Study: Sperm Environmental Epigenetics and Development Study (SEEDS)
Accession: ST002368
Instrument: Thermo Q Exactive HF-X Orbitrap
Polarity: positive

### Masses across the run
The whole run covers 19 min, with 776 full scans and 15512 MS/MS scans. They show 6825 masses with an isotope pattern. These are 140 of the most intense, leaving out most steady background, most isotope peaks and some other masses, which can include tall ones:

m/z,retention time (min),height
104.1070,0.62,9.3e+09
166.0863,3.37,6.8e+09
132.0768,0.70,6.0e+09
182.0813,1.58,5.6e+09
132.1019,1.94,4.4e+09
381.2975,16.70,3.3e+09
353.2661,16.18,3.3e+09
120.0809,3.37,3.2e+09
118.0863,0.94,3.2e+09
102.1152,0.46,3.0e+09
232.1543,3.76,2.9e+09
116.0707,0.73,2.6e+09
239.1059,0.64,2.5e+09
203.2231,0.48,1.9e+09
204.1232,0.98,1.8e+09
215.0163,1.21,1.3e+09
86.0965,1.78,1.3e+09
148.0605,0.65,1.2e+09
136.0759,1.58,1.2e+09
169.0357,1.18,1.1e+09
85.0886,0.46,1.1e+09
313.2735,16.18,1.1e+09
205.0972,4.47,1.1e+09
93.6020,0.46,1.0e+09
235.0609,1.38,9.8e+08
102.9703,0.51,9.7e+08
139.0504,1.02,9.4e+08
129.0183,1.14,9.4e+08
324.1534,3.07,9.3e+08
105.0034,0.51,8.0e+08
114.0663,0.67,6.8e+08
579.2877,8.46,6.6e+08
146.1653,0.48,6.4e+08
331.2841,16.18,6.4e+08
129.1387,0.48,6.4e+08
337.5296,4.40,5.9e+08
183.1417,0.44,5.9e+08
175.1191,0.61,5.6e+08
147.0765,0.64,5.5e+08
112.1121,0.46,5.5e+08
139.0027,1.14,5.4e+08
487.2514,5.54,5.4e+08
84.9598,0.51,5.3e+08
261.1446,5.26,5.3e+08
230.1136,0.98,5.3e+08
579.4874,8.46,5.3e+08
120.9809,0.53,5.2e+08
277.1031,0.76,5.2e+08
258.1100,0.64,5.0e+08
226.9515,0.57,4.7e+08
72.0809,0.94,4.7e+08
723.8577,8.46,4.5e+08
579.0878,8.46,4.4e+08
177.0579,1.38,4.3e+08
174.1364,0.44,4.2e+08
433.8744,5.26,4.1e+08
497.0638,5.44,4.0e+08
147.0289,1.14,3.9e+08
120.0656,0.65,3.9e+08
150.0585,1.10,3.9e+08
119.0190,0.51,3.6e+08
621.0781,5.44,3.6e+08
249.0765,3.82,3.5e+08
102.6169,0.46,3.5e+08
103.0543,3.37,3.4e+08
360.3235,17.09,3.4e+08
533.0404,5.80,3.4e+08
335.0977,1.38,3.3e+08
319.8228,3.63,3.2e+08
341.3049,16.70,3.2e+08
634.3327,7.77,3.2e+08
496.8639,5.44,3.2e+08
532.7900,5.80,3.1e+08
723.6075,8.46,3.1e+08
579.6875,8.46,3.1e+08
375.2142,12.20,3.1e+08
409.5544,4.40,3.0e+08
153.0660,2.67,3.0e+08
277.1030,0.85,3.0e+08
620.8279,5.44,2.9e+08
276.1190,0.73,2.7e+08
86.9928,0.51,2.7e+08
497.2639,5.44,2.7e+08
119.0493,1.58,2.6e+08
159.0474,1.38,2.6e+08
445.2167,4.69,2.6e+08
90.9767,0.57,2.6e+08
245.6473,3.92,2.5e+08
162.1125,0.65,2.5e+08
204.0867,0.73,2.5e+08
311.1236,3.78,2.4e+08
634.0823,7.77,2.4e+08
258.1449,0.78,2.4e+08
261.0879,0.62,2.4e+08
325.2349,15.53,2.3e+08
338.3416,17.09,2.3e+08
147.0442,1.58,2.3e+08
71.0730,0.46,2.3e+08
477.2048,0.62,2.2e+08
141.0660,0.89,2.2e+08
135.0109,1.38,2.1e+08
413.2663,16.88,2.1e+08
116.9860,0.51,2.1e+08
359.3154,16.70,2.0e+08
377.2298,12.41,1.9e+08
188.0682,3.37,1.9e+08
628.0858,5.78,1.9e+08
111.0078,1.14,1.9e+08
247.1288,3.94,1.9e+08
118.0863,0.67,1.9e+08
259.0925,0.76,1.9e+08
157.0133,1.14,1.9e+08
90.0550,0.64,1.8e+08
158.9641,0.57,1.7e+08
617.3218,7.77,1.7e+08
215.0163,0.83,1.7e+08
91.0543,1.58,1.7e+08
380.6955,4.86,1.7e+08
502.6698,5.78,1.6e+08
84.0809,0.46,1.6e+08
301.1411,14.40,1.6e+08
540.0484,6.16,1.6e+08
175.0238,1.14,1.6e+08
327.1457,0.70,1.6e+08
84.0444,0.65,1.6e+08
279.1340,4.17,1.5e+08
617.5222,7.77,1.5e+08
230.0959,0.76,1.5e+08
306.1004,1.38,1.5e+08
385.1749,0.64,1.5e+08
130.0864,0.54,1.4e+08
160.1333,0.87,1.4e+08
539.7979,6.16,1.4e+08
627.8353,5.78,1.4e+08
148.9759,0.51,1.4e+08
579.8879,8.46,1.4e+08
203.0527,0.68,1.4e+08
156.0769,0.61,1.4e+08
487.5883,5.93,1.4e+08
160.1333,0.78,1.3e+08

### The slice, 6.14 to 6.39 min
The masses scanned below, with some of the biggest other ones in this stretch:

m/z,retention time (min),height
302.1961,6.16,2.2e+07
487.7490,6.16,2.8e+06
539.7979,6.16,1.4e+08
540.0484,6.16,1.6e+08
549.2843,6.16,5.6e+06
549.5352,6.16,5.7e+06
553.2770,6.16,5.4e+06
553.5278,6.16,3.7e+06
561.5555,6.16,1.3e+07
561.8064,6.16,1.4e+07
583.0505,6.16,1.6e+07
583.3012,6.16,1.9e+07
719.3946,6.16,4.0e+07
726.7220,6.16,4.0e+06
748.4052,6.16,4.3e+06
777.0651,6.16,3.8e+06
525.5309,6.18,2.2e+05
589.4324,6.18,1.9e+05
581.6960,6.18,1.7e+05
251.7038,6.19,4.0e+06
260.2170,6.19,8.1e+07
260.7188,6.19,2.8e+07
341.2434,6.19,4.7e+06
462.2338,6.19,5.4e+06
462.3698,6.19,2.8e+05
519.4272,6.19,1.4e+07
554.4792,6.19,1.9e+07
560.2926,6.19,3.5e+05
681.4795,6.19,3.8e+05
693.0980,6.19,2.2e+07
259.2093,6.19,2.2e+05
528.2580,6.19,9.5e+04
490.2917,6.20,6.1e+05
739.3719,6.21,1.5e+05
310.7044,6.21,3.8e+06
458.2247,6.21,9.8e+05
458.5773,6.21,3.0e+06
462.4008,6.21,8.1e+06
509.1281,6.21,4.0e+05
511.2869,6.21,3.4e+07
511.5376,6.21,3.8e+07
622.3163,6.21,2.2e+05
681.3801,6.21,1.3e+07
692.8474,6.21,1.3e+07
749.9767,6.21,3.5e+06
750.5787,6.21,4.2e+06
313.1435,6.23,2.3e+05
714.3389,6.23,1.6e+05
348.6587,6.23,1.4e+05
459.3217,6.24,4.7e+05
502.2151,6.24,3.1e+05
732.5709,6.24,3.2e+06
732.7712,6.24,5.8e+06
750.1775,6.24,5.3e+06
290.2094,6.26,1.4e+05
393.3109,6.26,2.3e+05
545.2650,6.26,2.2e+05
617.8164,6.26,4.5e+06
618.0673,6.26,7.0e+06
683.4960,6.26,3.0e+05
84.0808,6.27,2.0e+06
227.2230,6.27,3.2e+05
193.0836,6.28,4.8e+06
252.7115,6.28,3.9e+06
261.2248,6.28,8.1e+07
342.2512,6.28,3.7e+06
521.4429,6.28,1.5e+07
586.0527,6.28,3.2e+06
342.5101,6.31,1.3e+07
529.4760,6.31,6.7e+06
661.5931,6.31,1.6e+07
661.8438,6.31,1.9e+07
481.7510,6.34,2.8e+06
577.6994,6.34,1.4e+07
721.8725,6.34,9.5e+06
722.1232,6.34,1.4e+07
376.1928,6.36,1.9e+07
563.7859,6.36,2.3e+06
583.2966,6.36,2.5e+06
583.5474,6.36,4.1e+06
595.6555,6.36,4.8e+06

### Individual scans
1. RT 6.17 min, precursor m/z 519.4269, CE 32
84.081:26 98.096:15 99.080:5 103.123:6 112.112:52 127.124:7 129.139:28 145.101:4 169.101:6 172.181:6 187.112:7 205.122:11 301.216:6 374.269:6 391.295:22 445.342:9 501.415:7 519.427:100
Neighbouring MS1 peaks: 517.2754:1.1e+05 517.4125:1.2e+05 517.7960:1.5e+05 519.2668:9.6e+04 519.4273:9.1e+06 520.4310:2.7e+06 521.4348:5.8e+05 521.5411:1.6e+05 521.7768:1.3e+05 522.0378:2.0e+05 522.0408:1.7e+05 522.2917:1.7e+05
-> The ion is best explained as C30H55N4O3+.
Peak formulas, by exact mass:
519.427 C30H55N4O3+ (precursor)
445.342 C27H45N2O3+
391.295 C23H39N2O3+
374.269 C23H36NO3+
301.216 C20H29O2+
205.122 C13H17O2+
187.112 C13H15O+
172.181 C9H22N3+
169.101 C13H13+
145.101 C11H13+
129.139 C7H17N2+
127.124 C7H15N2+
112.112 C7H14N+
103.123 C5H15N2+
99.080 C6H11O+
98.096 C6H12N+
84.081 C5H10N+

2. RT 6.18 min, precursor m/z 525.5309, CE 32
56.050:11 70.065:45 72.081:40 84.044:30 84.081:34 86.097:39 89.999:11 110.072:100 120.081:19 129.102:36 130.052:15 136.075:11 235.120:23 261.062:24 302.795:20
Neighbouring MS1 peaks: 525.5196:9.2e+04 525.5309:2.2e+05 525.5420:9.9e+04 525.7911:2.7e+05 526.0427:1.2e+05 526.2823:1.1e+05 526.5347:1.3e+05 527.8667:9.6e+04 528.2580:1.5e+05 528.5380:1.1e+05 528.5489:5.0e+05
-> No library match. No confident formula. By mass alone: 129.102 C6H13N2O+, 120.081 C8H10N+, 110.072 C5H8N3+, 86.097 C5H12N+, 84.081 C5H10N+, 84.044 C4H6NO+, 72.081 C4H10N+, 70.065 C4H8N+, 56.050 C3H6N+. Commonly read as 120.081 (phenylalanine immonium), 110.072 (histidine immonium), 86.097 (leucine or isoleucine immonium), though other structures fit. The spectrum may be mixed.

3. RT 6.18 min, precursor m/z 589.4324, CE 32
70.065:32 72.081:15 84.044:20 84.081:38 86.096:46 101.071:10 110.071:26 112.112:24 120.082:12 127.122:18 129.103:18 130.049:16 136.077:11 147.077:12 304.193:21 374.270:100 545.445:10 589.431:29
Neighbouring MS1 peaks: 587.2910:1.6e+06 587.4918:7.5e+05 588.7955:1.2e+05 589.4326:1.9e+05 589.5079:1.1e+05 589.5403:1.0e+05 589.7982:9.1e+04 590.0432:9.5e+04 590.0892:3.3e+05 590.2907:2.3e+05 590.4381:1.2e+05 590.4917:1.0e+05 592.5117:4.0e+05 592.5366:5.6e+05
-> Best ion formula, uncertain: C33H57N4O5+. Confidence 0.53. The spectrum may be mixed.
Peak formulas, by exact mass:
589.431 C33H57N4O5+ (precursor)
545.445 C32H57N4O3+
374.270 C23H36NO3+
304.193 C21H24N2+•
147.077 C5H11N2O3+
136.077 C8H10NO+
130.049 C5H8NO3+
129.103 C6H13N2O+
127.122 C7H15N2+
120.082 C8H10N+
112.112 C7H14N+
110.071 C5H8N3+
101.071 C4H9N2O+
86.096 C5H12N+
84.081 C5H10N+
84.044 C4H6NO+
72.081 C4H10N+
70.065 C4H8N+

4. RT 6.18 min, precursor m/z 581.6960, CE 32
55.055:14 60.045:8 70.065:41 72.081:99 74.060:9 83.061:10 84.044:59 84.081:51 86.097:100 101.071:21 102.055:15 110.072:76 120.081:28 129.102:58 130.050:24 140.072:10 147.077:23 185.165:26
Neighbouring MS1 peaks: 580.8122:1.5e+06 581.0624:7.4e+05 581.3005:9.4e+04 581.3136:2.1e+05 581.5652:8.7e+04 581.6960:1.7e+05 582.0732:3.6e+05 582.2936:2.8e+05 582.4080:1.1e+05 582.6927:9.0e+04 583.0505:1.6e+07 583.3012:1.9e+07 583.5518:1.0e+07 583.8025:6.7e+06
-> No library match. No confident formula. By mass alone: 147.077 C5H11N2O3+, 130.050 C5H8NO3+, 129.102 C6H13N2O+, 120.081 C8H10N+, 110.072 C5H8N3+, 102.055 C4H8NO2+, 101.071 C4H9N2O+, 86.097 C5H12N+, 84.081 C5H10N+, 84.044 C4H6NO+, 74.060 C3H8NO+, 72.081 C4H10N+, 70.065 C4H8N+, 60.045 C2H6NO+, 55.055 C4H7+. Commonly read as 120.081 (phenylalanine immonium), 110.072 (histidine immonium), 86.097 (leucine or isoleucine immonium), though other structures fit. The spectrum may be mixed.

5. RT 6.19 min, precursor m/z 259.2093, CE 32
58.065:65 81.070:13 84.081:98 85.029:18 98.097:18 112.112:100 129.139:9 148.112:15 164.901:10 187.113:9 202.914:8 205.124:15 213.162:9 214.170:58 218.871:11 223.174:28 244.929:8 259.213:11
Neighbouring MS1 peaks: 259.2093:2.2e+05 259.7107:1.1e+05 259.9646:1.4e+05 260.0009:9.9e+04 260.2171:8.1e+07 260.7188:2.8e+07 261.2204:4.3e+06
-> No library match. No confident formula. By mass alone: 58.065 C3H8N+.

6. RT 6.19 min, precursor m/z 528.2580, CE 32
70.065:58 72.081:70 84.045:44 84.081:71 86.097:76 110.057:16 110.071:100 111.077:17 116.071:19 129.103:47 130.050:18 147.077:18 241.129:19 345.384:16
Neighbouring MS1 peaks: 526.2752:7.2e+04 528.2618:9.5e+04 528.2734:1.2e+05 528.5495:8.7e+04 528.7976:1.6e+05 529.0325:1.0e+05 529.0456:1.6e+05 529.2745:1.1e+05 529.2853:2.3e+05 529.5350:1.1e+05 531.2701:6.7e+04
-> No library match. No confident formula. By mass alone: 147.077 C5H11N2O3+, 130.050 C5H8NO3+, 86.097 C5H12N+, 84.081 C5H10N+, 84.045 C4H6NO+, 72.081 C4H10N+, 70.065 C4H8N+. Commonly read as 86.097 (leucine or isoleucine immonium), 84.081 (lysine or pipecolate immonium), 84.045 (glutamate or glutamine fragment), though other structures fit. The spectrum may be mixed.

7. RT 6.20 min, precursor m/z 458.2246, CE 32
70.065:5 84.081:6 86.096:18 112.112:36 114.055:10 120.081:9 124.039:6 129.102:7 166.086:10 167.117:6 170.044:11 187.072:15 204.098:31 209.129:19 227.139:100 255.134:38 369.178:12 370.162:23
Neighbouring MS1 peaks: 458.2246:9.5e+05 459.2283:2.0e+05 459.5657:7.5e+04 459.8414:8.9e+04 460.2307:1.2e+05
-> Ion C19H32N5O8+, likely [M+H]+ of C19H31N5O8; structure open. Confidence 0.81.
Peak formulas, by exact mass:
370.162 C16H24N3O7+
369.178 C16H25N4O6+
255.134 C12H19N2O4+
227.139 C11H19N2O3+
209.129 C11H17N2O2+
204.098 C7H14N3O4+
187.072 C7H11N2O4+
170.044 C7H8NO4+
166.086 C9H12NO2+
129.102 C6H13N2O+
124.039 C6H6NO2+
120.081 C8H10N+
114.055 C5H8NO2+
112.112 C7H14N+
86.096 C5H12N+
84.081 C5H10N+
70.065 C4H8N+

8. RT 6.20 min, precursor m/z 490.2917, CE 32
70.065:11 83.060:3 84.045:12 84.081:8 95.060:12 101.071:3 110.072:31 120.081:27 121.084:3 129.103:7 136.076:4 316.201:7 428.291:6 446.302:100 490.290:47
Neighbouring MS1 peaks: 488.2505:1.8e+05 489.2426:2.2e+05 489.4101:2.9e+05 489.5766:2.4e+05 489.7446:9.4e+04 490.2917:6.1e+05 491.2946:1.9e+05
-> Best ion formula, uncertain: C26H40N3O6+. Confidence 0.85.
Peak formulas, by exact mass:
490.290 C26H40N3O6+ (precursor)
446.302 C25H40N3O4+
428.291 C25H38N3O3+
129.103 C6H13N2O+
120.081 C8H10N+
110.072 C5H8N3+
95.060 C5H7N2+
84.081 C5H10N+
84.045 C4H6NO+
70.065 C4H8N+

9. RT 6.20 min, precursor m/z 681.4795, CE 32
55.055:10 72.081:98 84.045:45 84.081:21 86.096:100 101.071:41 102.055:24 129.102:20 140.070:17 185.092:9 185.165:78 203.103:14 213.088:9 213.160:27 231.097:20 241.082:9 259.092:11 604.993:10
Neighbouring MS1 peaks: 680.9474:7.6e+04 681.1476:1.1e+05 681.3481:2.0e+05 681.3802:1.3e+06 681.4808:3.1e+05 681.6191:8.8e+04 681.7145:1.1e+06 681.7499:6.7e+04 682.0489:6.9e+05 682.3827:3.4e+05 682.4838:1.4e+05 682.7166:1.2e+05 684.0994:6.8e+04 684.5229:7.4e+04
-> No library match. Formula candidates: C36H65N4O8+, score 0.37. By mass alone: 140.070 C7H10NO2+, 129.102 C6H13N2O+, 102.055 C4H8NO2+, 101.071 C4H9N2O+, 86.096 C5H12N+, 84.081 C5H10N+, 84.045 C4H6NO+, 72.081 C4H10N+, 55.055 C4H7+. Commonly read as 86.096 (leucine or isoleucine immonium), 84.081 (lysine or pipecolate immonium), 84.045 (glutamate or glutamine fragment), though other structures fit. The spectrum may be mixed.

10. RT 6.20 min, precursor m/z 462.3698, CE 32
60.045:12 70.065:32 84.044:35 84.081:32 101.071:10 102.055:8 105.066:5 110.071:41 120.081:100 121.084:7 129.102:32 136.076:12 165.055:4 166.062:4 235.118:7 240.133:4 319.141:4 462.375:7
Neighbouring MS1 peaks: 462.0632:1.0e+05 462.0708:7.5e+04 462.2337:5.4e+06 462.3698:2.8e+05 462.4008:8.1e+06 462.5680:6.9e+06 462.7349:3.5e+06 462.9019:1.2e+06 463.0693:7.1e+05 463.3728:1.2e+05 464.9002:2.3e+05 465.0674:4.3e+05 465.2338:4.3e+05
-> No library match. Formula candidates: C27H48N3O3+, score 0.30. By mass alone: 136.076 C8H10NO+, 129.102 C6H13N2O+, 120.081 C8H10N+, 110.071 C5H8N3+, 105.066 C3H9N2O2+, 102.055 C4H8NO2+, 101.071 C4H9N2O+, 84.081 C5H10N+, 84.044 C4H6NO+, 70.065 C4H8N+, 60.045 C2H6NO+. Commonly read as 120.081 (phenylalanine immonium), 110.071 (histidine immonium), 84.081 (lysine or pipecolate immonium), though other structures fit. The spectrum may be mixed.

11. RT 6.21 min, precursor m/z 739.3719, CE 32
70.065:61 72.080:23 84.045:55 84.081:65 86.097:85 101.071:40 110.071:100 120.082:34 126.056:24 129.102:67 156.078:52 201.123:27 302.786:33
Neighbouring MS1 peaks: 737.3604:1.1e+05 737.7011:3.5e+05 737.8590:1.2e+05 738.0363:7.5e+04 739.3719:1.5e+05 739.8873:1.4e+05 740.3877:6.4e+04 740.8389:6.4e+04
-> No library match. No confident formula. By mass alone: 129.102 C6H13N2O+, 110.071 C5H8N3+, 101.071 C4H9N2O+, 86.097 C5H12N+, 84.081 C5H10N+, 84.045 C4H6NO+, 72.080 C4H10N+, 70.065 C4H8N+. Commonly read as 110.071 (histidine immonium), 86.097 (leucine or isoleucine immonium), 84.081 (lysine or pipecolate immonium), though other structures fit.

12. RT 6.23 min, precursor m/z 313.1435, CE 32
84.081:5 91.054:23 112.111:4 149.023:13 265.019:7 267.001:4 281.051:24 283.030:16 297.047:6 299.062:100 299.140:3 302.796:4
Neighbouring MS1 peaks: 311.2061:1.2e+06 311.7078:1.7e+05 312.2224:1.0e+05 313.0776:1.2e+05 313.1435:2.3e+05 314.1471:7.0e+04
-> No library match. No confident formula. By mass alone: 149.023 C8H5O3+, 91.054 C7H7+. Commonly read as 91.054 (benzyl or tropylium), though other structures fit.

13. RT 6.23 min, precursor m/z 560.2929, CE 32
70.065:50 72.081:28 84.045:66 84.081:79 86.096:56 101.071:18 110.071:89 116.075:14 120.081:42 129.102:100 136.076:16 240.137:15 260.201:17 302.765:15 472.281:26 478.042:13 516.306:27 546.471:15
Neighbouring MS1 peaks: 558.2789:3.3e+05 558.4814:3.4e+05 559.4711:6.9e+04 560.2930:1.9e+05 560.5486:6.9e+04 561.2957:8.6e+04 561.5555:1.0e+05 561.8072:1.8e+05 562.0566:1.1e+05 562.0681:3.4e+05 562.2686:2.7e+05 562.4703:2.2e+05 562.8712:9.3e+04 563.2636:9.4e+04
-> Ion C24H42N5O10+, likely [M+H]+ of C24H41N5O10; structure open. Confidence 0.89.
Peak formulas, by exact mass:
260.201 C17H26NO+
240.137 C14H16N4+•
136.076 C8H10NO+
129.102 C6H13N2O+
120.081 C8H10N+
110.071 C5H8N3+
101.071 C4H9N2O+
86.096 C5H12N+
84.081 C5H10N+
84.045 C4H6NO+
72.081 C4H10N+
70.065 C4H8N+

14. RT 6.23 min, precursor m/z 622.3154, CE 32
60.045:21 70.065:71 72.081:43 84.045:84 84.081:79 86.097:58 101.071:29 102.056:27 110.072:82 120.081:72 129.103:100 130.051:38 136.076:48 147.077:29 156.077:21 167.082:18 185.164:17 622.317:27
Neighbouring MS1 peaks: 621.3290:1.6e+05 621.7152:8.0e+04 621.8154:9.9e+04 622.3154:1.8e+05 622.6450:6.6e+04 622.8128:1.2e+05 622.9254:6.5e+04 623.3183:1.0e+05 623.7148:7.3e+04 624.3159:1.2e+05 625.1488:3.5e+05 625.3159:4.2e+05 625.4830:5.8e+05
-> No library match. No confident formula. By mass alone: 167.082 C8H11N2O2+, 156.077 C6H10N3O2+, 147.077 C5H11N2O3+, 136.076 C8H10NO+, 129.103 C6H13N2O+, 120.081 C8H10N+, 110.072 C5H8N3+, 101.071 C4H9N2O+, 86.097 C5H12N+, 84.081 C5H10N+, 84.045 C4H6NO+, 72.081 C4H10N+, 70.065 C4H8N+, 60.045 C2H6NO+. Commonly read as 136.076 (tyrosine immonium), 120.081 (phenylalanine immonium), 110.072 (histidine immonium), though other structures fit. The spectrum may be mixed.

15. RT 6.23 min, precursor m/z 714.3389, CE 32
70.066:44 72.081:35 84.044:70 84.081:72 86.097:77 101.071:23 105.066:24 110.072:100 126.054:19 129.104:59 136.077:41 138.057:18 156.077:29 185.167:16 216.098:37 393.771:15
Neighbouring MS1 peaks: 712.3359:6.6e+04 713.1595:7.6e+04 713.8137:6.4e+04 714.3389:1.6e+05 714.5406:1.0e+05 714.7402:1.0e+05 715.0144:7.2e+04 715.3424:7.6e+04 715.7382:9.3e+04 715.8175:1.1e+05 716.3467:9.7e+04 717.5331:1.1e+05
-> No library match. Formula candidates: C39H46F2N7O2S+, score 1.00. The first would be C39H45F2N7O2S as [M+H]+. If C39H46F2N7O2S+: assigned product ions: 156.077 C6H10N3O2+, 126.054 C6H8NO2+, 110.072 C5H8N3+, 105.066 C3H9N2O2+, 101.071 C4H9N2O+, 86.097 C5H12N+, 84.081 C5H10N+, 84.044 C4H6NO+, 72.081 C4H10N+, 70.066 C4H8N+. The spectrum may be mixed.

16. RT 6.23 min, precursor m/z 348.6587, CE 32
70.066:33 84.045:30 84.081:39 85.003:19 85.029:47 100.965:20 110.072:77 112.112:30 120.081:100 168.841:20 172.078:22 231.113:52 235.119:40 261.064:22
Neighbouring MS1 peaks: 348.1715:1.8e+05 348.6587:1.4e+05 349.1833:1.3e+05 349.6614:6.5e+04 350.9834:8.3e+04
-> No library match. No confident formula. By mass alone: 120.081 C8H10N+, 112.112 C7H14N+, 110.072 C5H8N3+, 85.029 C4H5O2+, 84.081 C5H10N+, 84.045 C4H6NO+, 70.066 C4H8N+. Commonly read as 120.081 (phenylalanine immonium), 110.072 (histidine immonium), 84.081 (lysine or pipecolate immonium), though other structures fit. The spectrum may be mixed.

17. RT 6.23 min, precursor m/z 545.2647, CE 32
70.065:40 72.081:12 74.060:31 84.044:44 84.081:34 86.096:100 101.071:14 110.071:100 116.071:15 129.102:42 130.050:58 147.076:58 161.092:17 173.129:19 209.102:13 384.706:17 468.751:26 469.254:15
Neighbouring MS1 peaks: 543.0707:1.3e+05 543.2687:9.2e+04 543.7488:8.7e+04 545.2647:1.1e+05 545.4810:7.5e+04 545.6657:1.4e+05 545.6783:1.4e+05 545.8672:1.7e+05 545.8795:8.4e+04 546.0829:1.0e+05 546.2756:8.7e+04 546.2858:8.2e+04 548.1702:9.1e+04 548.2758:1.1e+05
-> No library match. Formula candidates: C24H41N4O8S+, score 0.13. By mass alone: 161.092 C6H13N2O3+, 147.076 C5H11N2O3+, 130.050 C5H8NO3+, 129.102 C6H13N2O+, 116.071 C5H10NO2+, 110.071 C5H8N3+, 101.071 C4H9N2O+, 86.096 C5H12N+, 84.081 C5H10N+, 84.044 C4H6NO+, 74.060 C3H8NO+, 72.081 C4H10N+, 70.065 C4H8N+. Commonly read as 110.071 (histidine immonium), 86.096 (leucine or isoleucine immonium), 84.081 (lysine or pipecolate immonium), though other structures fit. The spectrum may be mixed.

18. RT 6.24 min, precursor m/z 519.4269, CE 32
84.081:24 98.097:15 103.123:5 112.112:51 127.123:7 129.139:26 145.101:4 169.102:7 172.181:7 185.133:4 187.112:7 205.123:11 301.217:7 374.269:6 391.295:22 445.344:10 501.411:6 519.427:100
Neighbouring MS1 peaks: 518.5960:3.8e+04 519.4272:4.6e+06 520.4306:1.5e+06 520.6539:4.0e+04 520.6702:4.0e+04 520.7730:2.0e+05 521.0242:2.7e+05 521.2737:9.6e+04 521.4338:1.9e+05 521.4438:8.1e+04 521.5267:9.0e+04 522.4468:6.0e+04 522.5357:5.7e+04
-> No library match. Formula candidates: C30H55N4O3+, score 0.59. The first would be C30H54N4O3 as [M+H]+. If C30H55N4O3+: assigned ions: 445.344 C27H45N2O3+, 391.295 C23H39N2O3+, 374.269 C23H36NO3+, 301.217 C20H29O2+, 205.123 C13H17O2+, 187.112 C13H15O+, 185.133 C14H17+, 172.181 C9H22N3+, 169.102 C13H13+, 145.101 C11H13+, 129.139 C7H17N2+, 127.123 C7H15N2+, 112.112 C7H14N+, 103.123 C5H15N2+, 98.097 C6H12N+, 84.081 C5H10N+.

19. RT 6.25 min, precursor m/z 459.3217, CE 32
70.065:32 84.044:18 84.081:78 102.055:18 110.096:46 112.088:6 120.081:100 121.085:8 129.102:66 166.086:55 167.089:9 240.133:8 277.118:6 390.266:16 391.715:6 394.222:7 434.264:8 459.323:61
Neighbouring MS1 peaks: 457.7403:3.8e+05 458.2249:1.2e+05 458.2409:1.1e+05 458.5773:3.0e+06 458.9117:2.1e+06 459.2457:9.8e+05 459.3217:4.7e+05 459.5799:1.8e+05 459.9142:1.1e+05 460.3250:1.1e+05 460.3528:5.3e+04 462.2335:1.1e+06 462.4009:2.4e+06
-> Best ion formula, uncertain: C27H43N2O4+. Confidence 0.77. The spectrum may be mixed.
Peak formulas, by exact mass:
459.323 C27H43N2O4+ (precursor)
390.266 C26H34N2O+•
166.086 C9H12NO2+
129.102 C6H13N2O+
120.081 C8H10N+
110.096 C7H12N+
102.055 C4H8NO2+
84.081 C5H10N+
84.044 C4H6NO+
70.065 C4H8N+

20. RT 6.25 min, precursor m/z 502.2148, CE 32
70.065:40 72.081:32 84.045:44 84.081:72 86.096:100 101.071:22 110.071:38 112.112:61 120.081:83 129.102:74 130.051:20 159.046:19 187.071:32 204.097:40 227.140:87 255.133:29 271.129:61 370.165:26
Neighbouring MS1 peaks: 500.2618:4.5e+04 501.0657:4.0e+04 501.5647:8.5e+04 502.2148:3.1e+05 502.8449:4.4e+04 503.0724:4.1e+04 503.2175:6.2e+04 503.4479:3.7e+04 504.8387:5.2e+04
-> Ion C20H32N5O10+, likely [M+H]+ of C20H31N5O10; structure open. Confidence 0.79.
Peak formulas, by exact mass:
271.129 C12H19N2O5+
255.133 C10H17N5O3+•
227.140 C11H19N2O3+
187.071 C7H11N2O4+
130.051 C5H8NO3+
129.102 C6H13N2O+
120.081 C8H10N+
112.112 C7H14N+
110.071 C5H8N3+
101.071 C4H9N2O+
86.096 C5H12N+
84.081 C5H10N+
84.045 C4H6NO+
72.081 C4H10N+
70.065 C4H8N+

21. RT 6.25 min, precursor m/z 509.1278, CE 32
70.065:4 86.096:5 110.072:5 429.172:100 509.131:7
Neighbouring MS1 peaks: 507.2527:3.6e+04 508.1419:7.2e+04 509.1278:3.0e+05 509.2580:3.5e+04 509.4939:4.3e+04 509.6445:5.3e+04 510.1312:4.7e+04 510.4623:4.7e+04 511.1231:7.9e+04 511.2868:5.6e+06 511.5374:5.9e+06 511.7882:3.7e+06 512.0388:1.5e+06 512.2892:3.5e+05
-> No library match. No confident formula. Neutral losses: SO3 to 429.172. By mass alone: 110.072 C5H8N3+.

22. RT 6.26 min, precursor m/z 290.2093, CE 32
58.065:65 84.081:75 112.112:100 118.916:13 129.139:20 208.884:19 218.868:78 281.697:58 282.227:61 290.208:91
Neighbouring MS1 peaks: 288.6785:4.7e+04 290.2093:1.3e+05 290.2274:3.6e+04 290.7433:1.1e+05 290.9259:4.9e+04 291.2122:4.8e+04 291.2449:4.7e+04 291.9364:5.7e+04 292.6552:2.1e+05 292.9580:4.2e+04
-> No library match. No confident formula. By mass alone: 129.139 C7H17N2+, 112.112 C7H14N+, 84.081 C5H10N+, 58.065 C3H8N+. Commonly read as 84.081 (lysine or pipecolate immonium), though other structures fit. The spectrum may be mixed.

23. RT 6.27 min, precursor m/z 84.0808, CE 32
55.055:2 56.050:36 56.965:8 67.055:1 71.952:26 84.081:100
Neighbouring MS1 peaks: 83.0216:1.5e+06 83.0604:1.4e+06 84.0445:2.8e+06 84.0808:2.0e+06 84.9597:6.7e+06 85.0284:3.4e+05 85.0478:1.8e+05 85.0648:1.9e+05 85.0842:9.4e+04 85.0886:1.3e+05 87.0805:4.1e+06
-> Composition C5H10N+; not identified further. This scan alone may not settle the call. Confidence 0.97. The spectrum may be mixed.
Peak formulas, by exact mass:
84.081 C5H10N+ (precursor)
56.050 C3H6N+
55.055 C4H7+
Possible structures for C5H11NO [M+H-H2O]+ (probability):
N-Butylformamide, CCCCNC=O, p=0.08
Pentanamide, CCCCC(N)=O, p=0.04
N-Isobutylformamide, CC(C)CNC=O, p=0.03
Diethylformamide, CCN(C=O)CC, p=0.03
something else, p=0.82

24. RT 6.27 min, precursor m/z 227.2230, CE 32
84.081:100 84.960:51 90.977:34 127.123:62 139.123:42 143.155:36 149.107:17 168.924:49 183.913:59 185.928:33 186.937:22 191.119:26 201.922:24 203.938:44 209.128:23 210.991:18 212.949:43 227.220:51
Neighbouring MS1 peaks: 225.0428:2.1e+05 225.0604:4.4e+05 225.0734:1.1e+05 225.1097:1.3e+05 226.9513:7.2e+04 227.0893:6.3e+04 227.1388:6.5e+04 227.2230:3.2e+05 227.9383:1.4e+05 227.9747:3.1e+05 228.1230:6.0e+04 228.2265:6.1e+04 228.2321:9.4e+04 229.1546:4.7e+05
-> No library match. No confident formula. By mass alone: 143.155 C8H19N2+, 139.123 C8H15N2+, 127.123 C7H15N2+, 84.081 C5H10N+. Commonly read as 84.081 (lysine or pipecolate immonium), though other structures fit. The spectrum may be mixed.

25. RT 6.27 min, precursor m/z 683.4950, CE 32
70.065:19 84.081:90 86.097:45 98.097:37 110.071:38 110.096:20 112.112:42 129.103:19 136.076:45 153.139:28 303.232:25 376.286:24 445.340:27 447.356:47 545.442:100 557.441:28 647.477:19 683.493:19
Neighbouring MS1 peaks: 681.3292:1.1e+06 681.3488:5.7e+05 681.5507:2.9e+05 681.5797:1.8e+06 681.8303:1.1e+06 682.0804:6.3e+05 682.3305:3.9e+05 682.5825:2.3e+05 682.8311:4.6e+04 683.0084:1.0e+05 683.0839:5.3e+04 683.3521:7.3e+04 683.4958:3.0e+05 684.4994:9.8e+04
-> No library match. Formula candidates: C36H67N4O8+, score 0.40. By mass alone: 153.139 C9H17N2+, 136.076 C8H10NO+, 129.103 C6H13N2O+, 112.112 C7H14N+, 110.096 C7H12N+, 98.097 C6H12N+, 86.097 C5H12N+, 84.081 C5H10N+, 70.065 C4H8N+. Commonly read as 136.076 (tyrosine immonium), 86.097 (leucine or isoleucine immonium), 84.081 (lysine or pipecolate immonium), though other structures fit.

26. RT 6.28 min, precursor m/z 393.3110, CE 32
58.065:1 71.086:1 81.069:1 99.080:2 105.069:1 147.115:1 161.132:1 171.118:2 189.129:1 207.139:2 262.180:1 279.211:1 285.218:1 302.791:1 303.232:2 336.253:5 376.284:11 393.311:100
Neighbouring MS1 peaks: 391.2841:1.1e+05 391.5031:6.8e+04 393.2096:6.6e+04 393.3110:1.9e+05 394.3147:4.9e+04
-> Composition C23H41N2O3+; not identified further. Confidence 0.93.
Peak formulas, by exact mass:
393.311 C23H41N2O3+ (precursor)
376.284 C23H38NO3+
336.253 C20H34NO3+
303.232 C20H31O2+
285.218 C15H29N2O3+
279.211 C21H27+
262.180 C16H24NO2+
207.139 C13H19O2+
189.129 C13H17O+
171.118 C13H15+
161.132 C12H17+
105.069 C8H9+
99.080 C6H11O+
81.069 C6H9+
71.086 C5H11+
58.065 C3H8N+

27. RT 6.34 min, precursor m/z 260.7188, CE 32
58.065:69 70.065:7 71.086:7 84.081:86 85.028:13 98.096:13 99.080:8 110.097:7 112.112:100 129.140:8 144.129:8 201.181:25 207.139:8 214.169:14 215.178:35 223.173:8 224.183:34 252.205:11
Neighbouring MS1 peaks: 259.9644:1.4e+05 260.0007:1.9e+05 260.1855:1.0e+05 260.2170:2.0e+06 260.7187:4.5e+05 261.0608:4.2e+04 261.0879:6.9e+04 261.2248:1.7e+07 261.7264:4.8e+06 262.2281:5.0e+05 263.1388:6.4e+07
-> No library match. No confident formula. By mass alone: 58.065 C3H8N+. The spectrum may be mixed.

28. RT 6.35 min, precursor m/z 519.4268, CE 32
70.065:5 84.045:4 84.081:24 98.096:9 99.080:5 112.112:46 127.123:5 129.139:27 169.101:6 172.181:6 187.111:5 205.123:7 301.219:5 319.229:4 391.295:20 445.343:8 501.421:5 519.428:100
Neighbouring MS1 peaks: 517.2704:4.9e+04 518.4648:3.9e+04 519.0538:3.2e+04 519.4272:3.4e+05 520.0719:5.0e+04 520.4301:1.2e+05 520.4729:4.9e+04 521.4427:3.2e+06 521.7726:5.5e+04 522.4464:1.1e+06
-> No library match. Formula candidates: C30H55N4O3+, score 0.53. The first would be C30H54N4O3 as [M+H]+. If C30H55N4O3+: fragment formulas: 445.343 C27H45N2O3+, 391.295 C23H39N2O3+, 205.123 C13H17O2+, 172.181 C9H22N3+, 169.101 C13H13+, 129.139 C7H17N2+, 127.123 C7H15N2+, 112.112 C7H14N+, 99.080 C6H11O+, 98.096 C6H12N+, 84.081 C5H10N+, 84.045 C4H6NO+, 70.065 C4H8N+.

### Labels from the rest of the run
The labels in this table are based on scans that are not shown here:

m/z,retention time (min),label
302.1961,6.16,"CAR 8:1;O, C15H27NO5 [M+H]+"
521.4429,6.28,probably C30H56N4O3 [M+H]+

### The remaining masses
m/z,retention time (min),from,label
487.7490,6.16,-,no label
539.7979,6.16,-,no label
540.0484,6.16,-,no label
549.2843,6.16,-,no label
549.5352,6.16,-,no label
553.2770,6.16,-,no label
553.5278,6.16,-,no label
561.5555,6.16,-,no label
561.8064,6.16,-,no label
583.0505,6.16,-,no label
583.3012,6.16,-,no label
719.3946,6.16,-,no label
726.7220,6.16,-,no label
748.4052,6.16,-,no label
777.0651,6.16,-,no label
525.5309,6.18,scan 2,no label
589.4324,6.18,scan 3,tentatively C33H57N4O5+ (the spectrum may be mixed)
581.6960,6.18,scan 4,no label
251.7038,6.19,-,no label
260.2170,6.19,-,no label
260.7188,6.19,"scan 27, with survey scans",probably an isotope peak of 260.2170
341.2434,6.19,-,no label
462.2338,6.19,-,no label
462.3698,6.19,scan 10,no label
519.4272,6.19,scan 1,C30H55N4O3+
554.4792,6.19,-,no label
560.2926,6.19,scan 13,probably C24H41N5O10 [M+H]+
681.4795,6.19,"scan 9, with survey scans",probably an isotope peak of 681.1483
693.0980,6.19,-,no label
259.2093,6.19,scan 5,no label
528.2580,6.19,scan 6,no label
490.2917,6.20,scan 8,tentatively C26H40N3O6+
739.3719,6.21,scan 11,no label
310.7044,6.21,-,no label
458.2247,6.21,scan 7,probably C19H31N5O8 [M+H]+
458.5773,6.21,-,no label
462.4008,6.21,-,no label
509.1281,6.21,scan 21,no label
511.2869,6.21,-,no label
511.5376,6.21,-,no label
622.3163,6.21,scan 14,no label
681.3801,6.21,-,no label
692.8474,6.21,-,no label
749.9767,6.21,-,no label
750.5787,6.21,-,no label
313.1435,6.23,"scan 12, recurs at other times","no label (perhaps background, or a peak's tail)"
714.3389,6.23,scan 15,no label
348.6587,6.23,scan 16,no label
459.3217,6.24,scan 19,tentatively C27H43N2O4+ (the spectrum may be mixed)
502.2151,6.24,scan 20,probably C20H31N5O10 [M+H]+
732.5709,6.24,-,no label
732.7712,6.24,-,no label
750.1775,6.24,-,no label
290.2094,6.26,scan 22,no label
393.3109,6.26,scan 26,C23H41N2O3+
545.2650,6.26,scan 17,no label
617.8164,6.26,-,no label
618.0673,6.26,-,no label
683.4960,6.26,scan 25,no label
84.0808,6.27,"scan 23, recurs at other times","probably C5H10N+ (the spectrum may be mixed) (perhaps background, or a peak's tail)"
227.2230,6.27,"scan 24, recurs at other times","no label (perhaps background, or a peak's tail)"
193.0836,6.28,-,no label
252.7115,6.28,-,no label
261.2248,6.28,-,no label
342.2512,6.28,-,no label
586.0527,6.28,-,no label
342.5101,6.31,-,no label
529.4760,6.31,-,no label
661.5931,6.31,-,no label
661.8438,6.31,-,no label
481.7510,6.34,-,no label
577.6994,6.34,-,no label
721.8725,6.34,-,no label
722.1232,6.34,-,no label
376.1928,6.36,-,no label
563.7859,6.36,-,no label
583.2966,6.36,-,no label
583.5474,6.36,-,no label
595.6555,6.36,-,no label